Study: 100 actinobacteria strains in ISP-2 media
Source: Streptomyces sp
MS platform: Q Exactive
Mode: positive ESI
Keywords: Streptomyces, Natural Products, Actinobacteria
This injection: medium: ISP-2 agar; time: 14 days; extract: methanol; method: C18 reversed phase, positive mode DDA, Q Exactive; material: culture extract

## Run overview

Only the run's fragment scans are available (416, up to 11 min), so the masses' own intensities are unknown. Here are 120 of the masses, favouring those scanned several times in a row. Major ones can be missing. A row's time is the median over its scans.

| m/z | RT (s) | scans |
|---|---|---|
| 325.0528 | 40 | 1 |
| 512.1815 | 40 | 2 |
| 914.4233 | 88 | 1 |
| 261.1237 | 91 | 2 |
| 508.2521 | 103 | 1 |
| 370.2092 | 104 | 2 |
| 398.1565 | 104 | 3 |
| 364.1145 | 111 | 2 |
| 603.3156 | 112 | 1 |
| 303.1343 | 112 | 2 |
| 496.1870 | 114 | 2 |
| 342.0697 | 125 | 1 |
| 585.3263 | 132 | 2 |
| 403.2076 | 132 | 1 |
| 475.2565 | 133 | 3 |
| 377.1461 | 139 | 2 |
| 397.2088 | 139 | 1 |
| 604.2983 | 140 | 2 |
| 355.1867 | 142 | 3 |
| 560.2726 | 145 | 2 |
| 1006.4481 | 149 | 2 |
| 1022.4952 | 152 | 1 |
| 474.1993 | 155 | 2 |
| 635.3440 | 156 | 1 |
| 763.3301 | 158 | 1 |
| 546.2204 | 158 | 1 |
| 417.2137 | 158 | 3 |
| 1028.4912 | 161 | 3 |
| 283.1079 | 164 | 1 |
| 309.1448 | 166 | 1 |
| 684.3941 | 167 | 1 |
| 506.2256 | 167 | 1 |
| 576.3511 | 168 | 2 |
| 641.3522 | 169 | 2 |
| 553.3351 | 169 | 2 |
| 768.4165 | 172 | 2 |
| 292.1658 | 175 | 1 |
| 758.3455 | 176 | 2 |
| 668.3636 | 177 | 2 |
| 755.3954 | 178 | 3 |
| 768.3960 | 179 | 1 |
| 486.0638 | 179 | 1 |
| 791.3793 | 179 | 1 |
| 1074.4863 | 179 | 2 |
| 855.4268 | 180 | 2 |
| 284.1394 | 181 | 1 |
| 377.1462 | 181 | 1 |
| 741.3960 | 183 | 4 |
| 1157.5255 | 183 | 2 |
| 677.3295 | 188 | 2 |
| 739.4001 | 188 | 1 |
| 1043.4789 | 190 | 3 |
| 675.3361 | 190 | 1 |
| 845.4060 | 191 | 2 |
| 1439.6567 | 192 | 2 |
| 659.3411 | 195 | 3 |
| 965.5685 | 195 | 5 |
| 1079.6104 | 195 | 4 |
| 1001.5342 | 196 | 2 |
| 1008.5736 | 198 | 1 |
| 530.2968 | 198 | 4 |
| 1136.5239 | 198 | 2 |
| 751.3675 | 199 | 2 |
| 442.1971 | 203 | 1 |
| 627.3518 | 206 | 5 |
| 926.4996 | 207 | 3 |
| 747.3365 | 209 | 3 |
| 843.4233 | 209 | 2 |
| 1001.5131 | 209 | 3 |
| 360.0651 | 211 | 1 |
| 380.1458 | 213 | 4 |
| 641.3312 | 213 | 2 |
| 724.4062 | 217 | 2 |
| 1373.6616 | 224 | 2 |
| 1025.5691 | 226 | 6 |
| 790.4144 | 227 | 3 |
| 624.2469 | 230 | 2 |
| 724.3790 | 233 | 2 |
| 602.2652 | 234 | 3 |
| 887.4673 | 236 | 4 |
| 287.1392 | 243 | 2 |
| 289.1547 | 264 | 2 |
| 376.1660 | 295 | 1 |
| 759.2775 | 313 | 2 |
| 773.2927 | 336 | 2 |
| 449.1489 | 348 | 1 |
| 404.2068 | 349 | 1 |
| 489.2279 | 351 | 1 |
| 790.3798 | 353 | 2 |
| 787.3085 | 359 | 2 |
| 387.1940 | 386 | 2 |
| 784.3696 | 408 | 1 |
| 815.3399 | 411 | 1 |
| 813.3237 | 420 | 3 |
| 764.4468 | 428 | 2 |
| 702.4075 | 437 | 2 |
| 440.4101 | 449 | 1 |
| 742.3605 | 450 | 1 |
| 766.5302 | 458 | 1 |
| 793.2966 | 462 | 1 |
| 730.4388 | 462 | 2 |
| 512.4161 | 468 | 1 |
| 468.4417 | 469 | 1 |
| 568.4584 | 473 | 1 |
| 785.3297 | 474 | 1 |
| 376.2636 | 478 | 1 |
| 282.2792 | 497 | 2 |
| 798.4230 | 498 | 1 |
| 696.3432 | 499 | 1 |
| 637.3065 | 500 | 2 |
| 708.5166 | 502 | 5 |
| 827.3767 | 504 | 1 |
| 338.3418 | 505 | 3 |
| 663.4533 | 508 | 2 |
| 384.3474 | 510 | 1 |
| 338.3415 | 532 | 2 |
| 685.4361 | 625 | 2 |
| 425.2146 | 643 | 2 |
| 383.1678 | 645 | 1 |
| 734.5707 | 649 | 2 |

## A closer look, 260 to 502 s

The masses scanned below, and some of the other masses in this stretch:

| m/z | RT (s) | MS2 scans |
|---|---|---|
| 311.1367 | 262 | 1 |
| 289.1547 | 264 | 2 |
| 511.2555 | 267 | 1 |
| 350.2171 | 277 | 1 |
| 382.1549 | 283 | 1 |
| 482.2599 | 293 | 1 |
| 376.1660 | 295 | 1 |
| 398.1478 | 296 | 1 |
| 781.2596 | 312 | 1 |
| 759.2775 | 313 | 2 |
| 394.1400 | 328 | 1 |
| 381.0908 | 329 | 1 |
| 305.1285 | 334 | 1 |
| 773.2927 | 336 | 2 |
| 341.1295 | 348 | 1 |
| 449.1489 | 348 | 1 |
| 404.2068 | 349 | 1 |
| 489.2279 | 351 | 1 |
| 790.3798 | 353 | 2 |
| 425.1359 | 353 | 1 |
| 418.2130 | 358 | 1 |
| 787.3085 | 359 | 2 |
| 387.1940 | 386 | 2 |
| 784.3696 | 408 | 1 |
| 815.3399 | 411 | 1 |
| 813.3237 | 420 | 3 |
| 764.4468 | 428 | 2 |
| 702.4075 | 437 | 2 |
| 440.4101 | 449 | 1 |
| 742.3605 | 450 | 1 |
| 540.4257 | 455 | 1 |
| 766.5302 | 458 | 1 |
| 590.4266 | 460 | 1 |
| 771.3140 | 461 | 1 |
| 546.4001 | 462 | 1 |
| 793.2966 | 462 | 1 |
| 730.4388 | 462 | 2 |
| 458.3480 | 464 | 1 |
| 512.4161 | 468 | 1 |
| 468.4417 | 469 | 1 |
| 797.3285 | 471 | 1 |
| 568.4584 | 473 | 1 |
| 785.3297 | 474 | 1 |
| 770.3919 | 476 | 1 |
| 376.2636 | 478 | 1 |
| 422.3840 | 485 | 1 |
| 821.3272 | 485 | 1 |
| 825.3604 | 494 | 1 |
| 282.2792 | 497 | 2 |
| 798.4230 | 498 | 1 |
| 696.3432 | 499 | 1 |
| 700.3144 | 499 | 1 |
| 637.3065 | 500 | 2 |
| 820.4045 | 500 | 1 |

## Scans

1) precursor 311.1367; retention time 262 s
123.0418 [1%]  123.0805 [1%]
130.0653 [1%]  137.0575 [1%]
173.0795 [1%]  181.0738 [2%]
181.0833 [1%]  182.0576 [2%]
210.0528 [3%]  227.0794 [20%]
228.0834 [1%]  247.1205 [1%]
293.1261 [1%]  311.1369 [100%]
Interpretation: Likely formula C16H20N2O3 ([M+Na]+, ion C16H20N2NaO3+).
Assigned peaks:
m/z 311.1369 C16H20N2NaO3+ (precursor)
m/z 293.1261 C16H18N2NaO2+ (H2O lost)
m/z 247.1205 C15H16N2Na+ (CH2O2 + H2O lost)
m/z 227.0794 C11H12N2NaO2+ (C5H8O lost)
m/z 210.0528 C11H9NNaO2+
m/z 182.0576 C10H9NNaO+
m/z 181.0738 C10H10N2Na+
m/z 123.0805 C8H11O+
m/z 123.0418 C5H8NaO2+

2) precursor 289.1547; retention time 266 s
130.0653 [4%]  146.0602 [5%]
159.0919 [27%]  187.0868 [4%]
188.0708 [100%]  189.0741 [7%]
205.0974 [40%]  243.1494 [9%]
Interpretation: Comes out with scan 1, and the two masses fit one molecule, C16H20N2O3, as [M+Na]+ there and [M+H]+ here. Trp-C5:0, C16H20N2O3, [M+H]+, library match (level 2). SMILES CCCCC(=O)NC(Cc1c[nH]c2ccccc12)C(=O)O.
Assigned peaks:
m/z 243.1494 C15H19N2O+ (CH2O2 lost)
m/z 205.0974 C11H13N2O2+ (*NC(Cc1c[nH]c2ccccc12)C(=O)O)
m/z 188.0708 C11H10NO2+ (*C(Cc1c[nH]c2ccccc12)C(=O)O)
m/z 187.0868 C11H11N2O+
m/z 159.0919 C10H11N2+ tryptophan immonium
m/z 146.0602 C9H8NO+
m/z 130.0653 C9H8N+ indolylmethyl (quinolinium)

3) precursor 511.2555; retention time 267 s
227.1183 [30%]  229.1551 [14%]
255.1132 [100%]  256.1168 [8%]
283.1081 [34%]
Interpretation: Likely formula C27H34N4O6 ([M+H]+, ion C27H35N4O6+).
Assigned peaks:
m/z 283.1081 C16H15N2O3+
m/z 255.1132 C15H15N2O2+
m/z 229.1551 C11H21N2O3+
m/z 227.1183 C14H15N2O+

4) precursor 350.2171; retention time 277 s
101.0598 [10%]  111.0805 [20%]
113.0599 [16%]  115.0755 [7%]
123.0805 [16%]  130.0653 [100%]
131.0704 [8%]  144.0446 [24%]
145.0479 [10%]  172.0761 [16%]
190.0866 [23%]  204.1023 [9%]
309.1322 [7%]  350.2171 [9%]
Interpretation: Tentative formulas, best first: C16H32NO7+, score 0.58. If right, neutral C16H28O7, [M+NH4]+. Under C16H32NO7+: fragments: 190.0866 C11H12NO2+, 172.0761 C11H10NO+, 123.0805 C8H11O+, 115.0755 C6H11O2+, 113.0599 C6H9O2+, 111.0805 C7H11O+, 101.0598 C5H9O2+. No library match.

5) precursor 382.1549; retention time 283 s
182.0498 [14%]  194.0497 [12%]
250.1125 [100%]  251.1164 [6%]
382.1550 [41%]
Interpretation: [M+H]+ of C16H23N5O4S, probably CSc1nc(NCC=C(C)C)c2ncn(C3OC(CO)C(O)C3O)c2n1.
Candidates for C16H23N5O4S [M+H]+, with the chance of each:
CSc1nc(NCC=C(C)C)c2ncn(C3OC(CO)C(O)C3O)c2n1, p=0.74
none of these, p=0.26
Assigned peaks:
m/z 382.1550 C16H24N5O4S+ (precursor)
m/z 250.1125 C11H16N5S+ (*n1cnc2c(NCC=C(C)C)nc(SC)nc21)
m/z 194.0497 C7H8N5S+
m/z 182.0498 C6H8N5S+

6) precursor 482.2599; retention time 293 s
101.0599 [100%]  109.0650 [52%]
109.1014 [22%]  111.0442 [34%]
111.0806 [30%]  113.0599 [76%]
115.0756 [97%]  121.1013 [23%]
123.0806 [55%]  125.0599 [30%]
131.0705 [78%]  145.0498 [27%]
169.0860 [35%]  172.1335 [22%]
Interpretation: Tentative formulas, best first: C21H40NO11+, score 0.87. Under C21H40NO11+: fragments: 172.1335 C9H18NO2+, 169.0860 C9H13O3+, 145.0498 C6H9O4+, 131.0705 C6H11O3+, 125.0599 C7H9O2+, 123.0806 C8H11O+, 121.1013 C9H13+, 115.0756 C6H11O2+, 113.0599 C6H9O2+, 111.0806 C7H11O+, 111.0442 C6H7O2+, 109.1014 C8H13+, 109.0650 C7H9O+, 101.0599 C5H9O2+. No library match.

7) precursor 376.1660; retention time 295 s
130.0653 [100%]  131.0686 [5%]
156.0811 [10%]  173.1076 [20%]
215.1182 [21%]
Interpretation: Likely formula C22H21N3O3 ([M+H]+, ion C22H22N3O3+).
Candidates for C22H21N3O3 [M+H]+, with the chance of each:
O=C(Cc1c[nH]c2ccccc12)NC(CCc1c[nH]c2ccccc12)C(=O)O, p=0.25
none of these, p=0.75
Assigned peaks:
m/z 215.1182 C13H15N2O+
m/z 173.1076 C11H13N2+
m/z 156.0811 C11H10N+
m/z 130.0653 C9H8N+

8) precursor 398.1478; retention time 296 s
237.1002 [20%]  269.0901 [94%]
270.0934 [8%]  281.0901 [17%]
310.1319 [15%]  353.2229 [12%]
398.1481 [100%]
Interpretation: Elutes with scan 7, and the two masses fit one molecule, C22H21N3O3, as [M+H]+ there and [M+Na]+ here. So this ion is probably C22H21N3NaO3+.
Assigned peaks:
m/z 398.1481 C22H21N3NaO3+ (precursor)
m/z 310.1319 C19H17N3Na+ (C3H4O3 lost)
m/z 281.0901 C14H14N2NaO3+
m/z 269.0901 C13H14N2NaO3+
m/z 237.1002 C13H14N2NaO+

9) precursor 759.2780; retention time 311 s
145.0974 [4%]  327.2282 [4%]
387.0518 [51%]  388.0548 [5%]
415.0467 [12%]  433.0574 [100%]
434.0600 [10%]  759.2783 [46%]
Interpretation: Tentative formulas, best first: C28H47N4O20+, score 0.68. If right, neutral C28H46N4O20, [M+H]+. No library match.

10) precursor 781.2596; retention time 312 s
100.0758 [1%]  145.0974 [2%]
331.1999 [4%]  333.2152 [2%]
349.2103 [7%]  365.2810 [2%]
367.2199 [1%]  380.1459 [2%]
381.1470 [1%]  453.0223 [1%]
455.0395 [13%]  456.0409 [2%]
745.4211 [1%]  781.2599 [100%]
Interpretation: Small ions: 145.0974 C6H13N2O2+, 100.0758 C5H10NO+. No formula scored well. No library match.

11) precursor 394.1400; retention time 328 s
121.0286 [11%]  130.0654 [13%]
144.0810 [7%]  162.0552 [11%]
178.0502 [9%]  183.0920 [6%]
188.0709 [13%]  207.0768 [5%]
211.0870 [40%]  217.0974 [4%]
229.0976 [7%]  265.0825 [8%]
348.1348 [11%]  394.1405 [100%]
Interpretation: Likely formula C21H19N3O5 ([M+H]+, ion C21H20N3O5+).
Assigned peaks:
m/z 394.1405 C21H20N3O5+ (precursor)
m/z 348.1348 C20H18N3O3+ (CH2O2 lost)
m/z 265.0825 C12H13N2O5+
m/z 229.0976 C13H13N2O2+
m/z 217.0974 C12H13N2O2+
m/z 211.0870 C13H11N2O+
m/z 207.0768 C10H11N2O3+
m/z 188.0709 C11H10NO2+
m/z 183.0920 C12H11N2+
m/z 178.0502 C9H8NO3+
m/z 162.0552 C9H8NO2+
m/z 144.0810 C10H10N+
m/z 130.0654 C9H8N+
m/z 121.0286 C7H5O2+

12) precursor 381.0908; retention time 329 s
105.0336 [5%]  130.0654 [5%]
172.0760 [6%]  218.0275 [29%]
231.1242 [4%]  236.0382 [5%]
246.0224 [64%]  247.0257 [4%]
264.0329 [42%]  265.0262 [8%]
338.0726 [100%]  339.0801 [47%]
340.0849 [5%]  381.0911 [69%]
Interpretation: Likely formula C20H16N2O4S ([M+H]+, ion C20H17N2O4S+).
Assigned peaks:
m/z 381.0911 C20H17N2O4S+ (precursor)
m/z 339.0801 C18H15N2O3S+ (C2H2O lost)
m/z 338.0726 C18H14N2O3S+•
m/z 264.0329 C12H10NO4S+
m/z 246.0224 C12H8NO3S+
m/z 236.0382 C11H10NO3S+
m/z 218.0275 C11H8NO2S+
m/z 172.0760 C11H10NO+
m/z 130.0654 C9H8N+
m/z 105.0336 C7H5O+

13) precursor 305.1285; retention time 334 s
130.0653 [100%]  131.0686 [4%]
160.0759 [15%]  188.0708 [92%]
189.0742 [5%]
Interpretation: Likely formula C19H16N2O2 ([M+H]+, ion C19H17N2O2+).
Candidates for C19H16N2O2 [M+H]+, with the chance of each:
O=C(Cc1c[nH]c2ccccc12)OCc1c[nH]c2ccccc12 (in silico), p=0.17
2-(Indol-3-ylmethyl)indol-3-ylacetic acid, O=C(O)Cc1c(Cc2c[nH]c3ccccc23)[nH]c2ccccc12, p=0.11
none of these, p=0.72
Assigned peaks:
m/z 188.0708 C11H10NO2+
m/z 160.0759 C10H10NO+
m/z 130.0653 C9H8N+

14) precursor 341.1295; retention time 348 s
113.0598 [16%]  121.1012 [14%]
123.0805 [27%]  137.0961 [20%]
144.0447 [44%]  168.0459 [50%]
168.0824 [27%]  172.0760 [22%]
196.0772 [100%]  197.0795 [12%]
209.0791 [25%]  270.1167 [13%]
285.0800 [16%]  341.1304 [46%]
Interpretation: Small ions: 137.0961 C9H13O+, 121.1012 C9H13+, 113.0598 C6H9O2+. No formula scored well. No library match.

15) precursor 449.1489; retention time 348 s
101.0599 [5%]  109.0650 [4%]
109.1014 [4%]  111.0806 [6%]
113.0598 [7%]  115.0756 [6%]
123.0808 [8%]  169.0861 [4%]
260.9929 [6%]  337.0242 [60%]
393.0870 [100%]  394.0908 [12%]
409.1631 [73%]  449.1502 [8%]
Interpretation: Neutral losses: C4H8 to 393.0870. Small ions: 123.0808 C8H11O+, 115.0756 C6H11O2+, 113.0598 C6H9O2+, 111.0806 C7H11O+. No formula scored well. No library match.

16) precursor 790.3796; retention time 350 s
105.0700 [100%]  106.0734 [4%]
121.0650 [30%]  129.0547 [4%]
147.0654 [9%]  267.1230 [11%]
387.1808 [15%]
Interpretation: Likely formula C22H26O6 ([2M+NH4]+, ion C44H56NO12+). This ion alone may not settle the call.
Assigned peaks:
m/z 387.1808 C22H27O6+
m/z 267.1230 C14H19O5+
m/z 147.0654 C6H11O4+
m/z 129.0547 C6H9O3+
m/z 121.0650 C8H9O+
m/z 105.0700 C8H9+

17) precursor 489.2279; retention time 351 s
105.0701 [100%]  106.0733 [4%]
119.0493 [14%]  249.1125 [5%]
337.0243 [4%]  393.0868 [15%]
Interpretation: Small ions: 105.0701 C8H9+. Tentative formulas, best first: C18H37N2O13+, score 0.09. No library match.

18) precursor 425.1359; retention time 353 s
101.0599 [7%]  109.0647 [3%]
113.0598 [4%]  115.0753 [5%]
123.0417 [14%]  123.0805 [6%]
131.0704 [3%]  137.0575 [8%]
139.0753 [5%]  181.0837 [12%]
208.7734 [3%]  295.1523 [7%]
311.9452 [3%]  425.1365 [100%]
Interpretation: Ion formula C22H26KO6+; adduct and structure open. This ion alone may not settle the call.

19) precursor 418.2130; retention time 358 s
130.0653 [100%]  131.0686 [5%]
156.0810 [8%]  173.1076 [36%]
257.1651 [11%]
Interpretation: Likely formula C25H27N3O3 ([M+H]+, ion C25H28N3O3+).
Assigned peaks:
m/z 257.1651 C16H21N2O+
m/z 173.1076 C11H13N2+
m/z 156.0810 C11H10N+
m/z 130.0653 C9H8N+

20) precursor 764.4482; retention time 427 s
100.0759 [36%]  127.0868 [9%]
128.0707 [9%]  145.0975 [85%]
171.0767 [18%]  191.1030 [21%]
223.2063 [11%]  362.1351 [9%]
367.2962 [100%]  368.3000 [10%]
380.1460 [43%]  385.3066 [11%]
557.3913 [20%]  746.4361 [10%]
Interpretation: Neutral losses: H2O to 746.4361. Small ions: 128.0707 C6H10NO2+, 127.0868 C6H11N2O+, 100.0759 C5H10NO+. No formula scored well. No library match.

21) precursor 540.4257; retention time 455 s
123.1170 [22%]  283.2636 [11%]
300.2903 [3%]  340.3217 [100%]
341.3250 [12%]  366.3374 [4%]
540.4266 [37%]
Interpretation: Ion formula C31H58NO6+; adduct and structure open. Class: Fatty Acyls.
Assigned peaks:
m/z 540.4266 C31H58NO6+ (precursor)
m/z 366.3374 C23H44NO2+
m/z 340.3217 C21H42NO2+
m/z 283.2636 C18H35O2+
m/z 123.1170 C9H15+

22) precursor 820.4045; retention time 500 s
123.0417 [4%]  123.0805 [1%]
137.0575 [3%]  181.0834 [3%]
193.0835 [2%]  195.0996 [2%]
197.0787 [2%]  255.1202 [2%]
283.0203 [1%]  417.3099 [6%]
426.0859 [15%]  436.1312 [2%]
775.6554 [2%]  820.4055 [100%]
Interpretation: Small ions: 123.0805 C8H11O+. No formula scored well. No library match.

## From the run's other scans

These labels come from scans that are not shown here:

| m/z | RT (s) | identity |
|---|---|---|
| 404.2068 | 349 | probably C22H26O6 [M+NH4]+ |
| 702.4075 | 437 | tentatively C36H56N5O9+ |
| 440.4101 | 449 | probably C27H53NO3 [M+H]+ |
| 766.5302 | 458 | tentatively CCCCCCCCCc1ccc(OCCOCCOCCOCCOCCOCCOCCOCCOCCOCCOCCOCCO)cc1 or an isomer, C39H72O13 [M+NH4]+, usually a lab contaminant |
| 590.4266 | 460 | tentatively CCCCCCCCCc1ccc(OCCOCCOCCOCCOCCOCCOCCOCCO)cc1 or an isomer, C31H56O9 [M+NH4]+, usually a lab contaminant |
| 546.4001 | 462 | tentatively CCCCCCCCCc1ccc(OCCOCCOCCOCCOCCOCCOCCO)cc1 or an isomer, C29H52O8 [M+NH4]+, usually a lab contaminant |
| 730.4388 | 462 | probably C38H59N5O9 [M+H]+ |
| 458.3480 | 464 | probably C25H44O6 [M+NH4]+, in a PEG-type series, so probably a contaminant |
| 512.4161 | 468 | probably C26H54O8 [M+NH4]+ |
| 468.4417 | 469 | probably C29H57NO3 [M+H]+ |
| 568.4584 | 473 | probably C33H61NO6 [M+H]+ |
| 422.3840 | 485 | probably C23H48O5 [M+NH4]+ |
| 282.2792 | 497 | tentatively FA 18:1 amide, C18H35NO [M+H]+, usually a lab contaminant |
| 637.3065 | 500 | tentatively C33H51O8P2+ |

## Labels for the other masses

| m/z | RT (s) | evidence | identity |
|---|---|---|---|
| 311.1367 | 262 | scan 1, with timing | probably [M+Na]+ of the molecule that gives 289.1547 (putatively Trp-C5:0) |
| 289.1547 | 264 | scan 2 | putatively Trp-C5:0, C16H20N2O3 [M+H]+ |
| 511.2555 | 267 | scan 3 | probably C27H34N4O6 [M+H]+ |
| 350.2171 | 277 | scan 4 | not assigned |
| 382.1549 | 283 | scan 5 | likely CSc1nc(NCC=C(C)C)c2ncn(C3OC(CO)C(O)C3O)c2n1, C16H23N5O4S [M+H]+ |
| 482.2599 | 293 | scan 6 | not assigned |
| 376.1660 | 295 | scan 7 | probably C22H21N3O3 [M+H]+ |
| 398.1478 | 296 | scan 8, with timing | probably [M+Na]+ of the molecule that gives 376.1660 (C22H21N3O3) |
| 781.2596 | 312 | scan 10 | not assigned |
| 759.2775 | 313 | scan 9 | not assigned |
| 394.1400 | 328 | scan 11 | probably C21H19N3O5 [M+H]+ |
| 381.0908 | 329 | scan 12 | probably C20H16N2O4S [M+H]+ |
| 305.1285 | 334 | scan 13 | probably C19H16N2O2 [M+H]+ |
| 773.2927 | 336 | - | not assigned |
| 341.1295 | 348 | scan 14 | not assigned |
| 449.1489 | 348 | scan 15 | not assigned |
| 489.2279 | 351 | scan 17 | not assigned |
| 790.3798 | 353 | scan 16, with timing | probably [2M+NH4]+ of the molecule that gives 404.2068 (C22H26O6) |
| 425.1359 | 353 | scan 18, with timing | probably [M+K]+ of the molecule that gives 404.2068 (C22H26O6) |
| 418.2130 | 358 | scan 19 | probably C25H27N3O3 [M+H]+ |
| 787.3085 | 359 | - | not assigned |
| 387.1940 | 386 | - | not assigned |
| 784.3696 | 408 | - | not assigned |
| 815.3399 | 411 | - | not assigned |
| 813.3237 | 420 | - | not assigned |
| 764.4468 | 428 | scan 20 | not assigned |
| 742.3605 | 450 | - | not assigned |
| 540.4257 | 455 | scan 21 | C31H58NO6+ |
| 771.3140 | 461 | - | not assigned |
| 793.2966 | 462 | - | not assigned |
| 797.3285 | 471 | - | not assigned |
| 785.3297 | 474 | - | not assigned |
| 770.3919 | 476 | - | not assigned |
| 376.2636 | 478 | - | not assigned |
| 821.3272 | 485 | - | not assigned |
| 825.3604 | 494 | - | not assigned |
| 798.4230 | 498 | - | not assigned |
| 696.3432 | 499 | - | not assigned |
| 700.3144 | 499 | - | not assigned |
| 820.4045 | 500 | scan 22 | not assigned |

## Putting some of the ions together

- At 264 s, 2 masses probably come from one molecule, putatively Trp-C5:0 (C16H20N2O3): 289.1547 [M+H]+ and 311.1367 [M+Na]+.
- At 295 s, 2 masses probably come from one molecule, C22H21N3O3: 376.1660 [M+H]+ and 398.1478 [M+Na]+.
- At 349 s, 3 masses probably come from one molecule, C22H26O6: 404.2068 [M+NH4]+, 425.1359 [M+K]+ and 790.3798 [2M+NH4]+.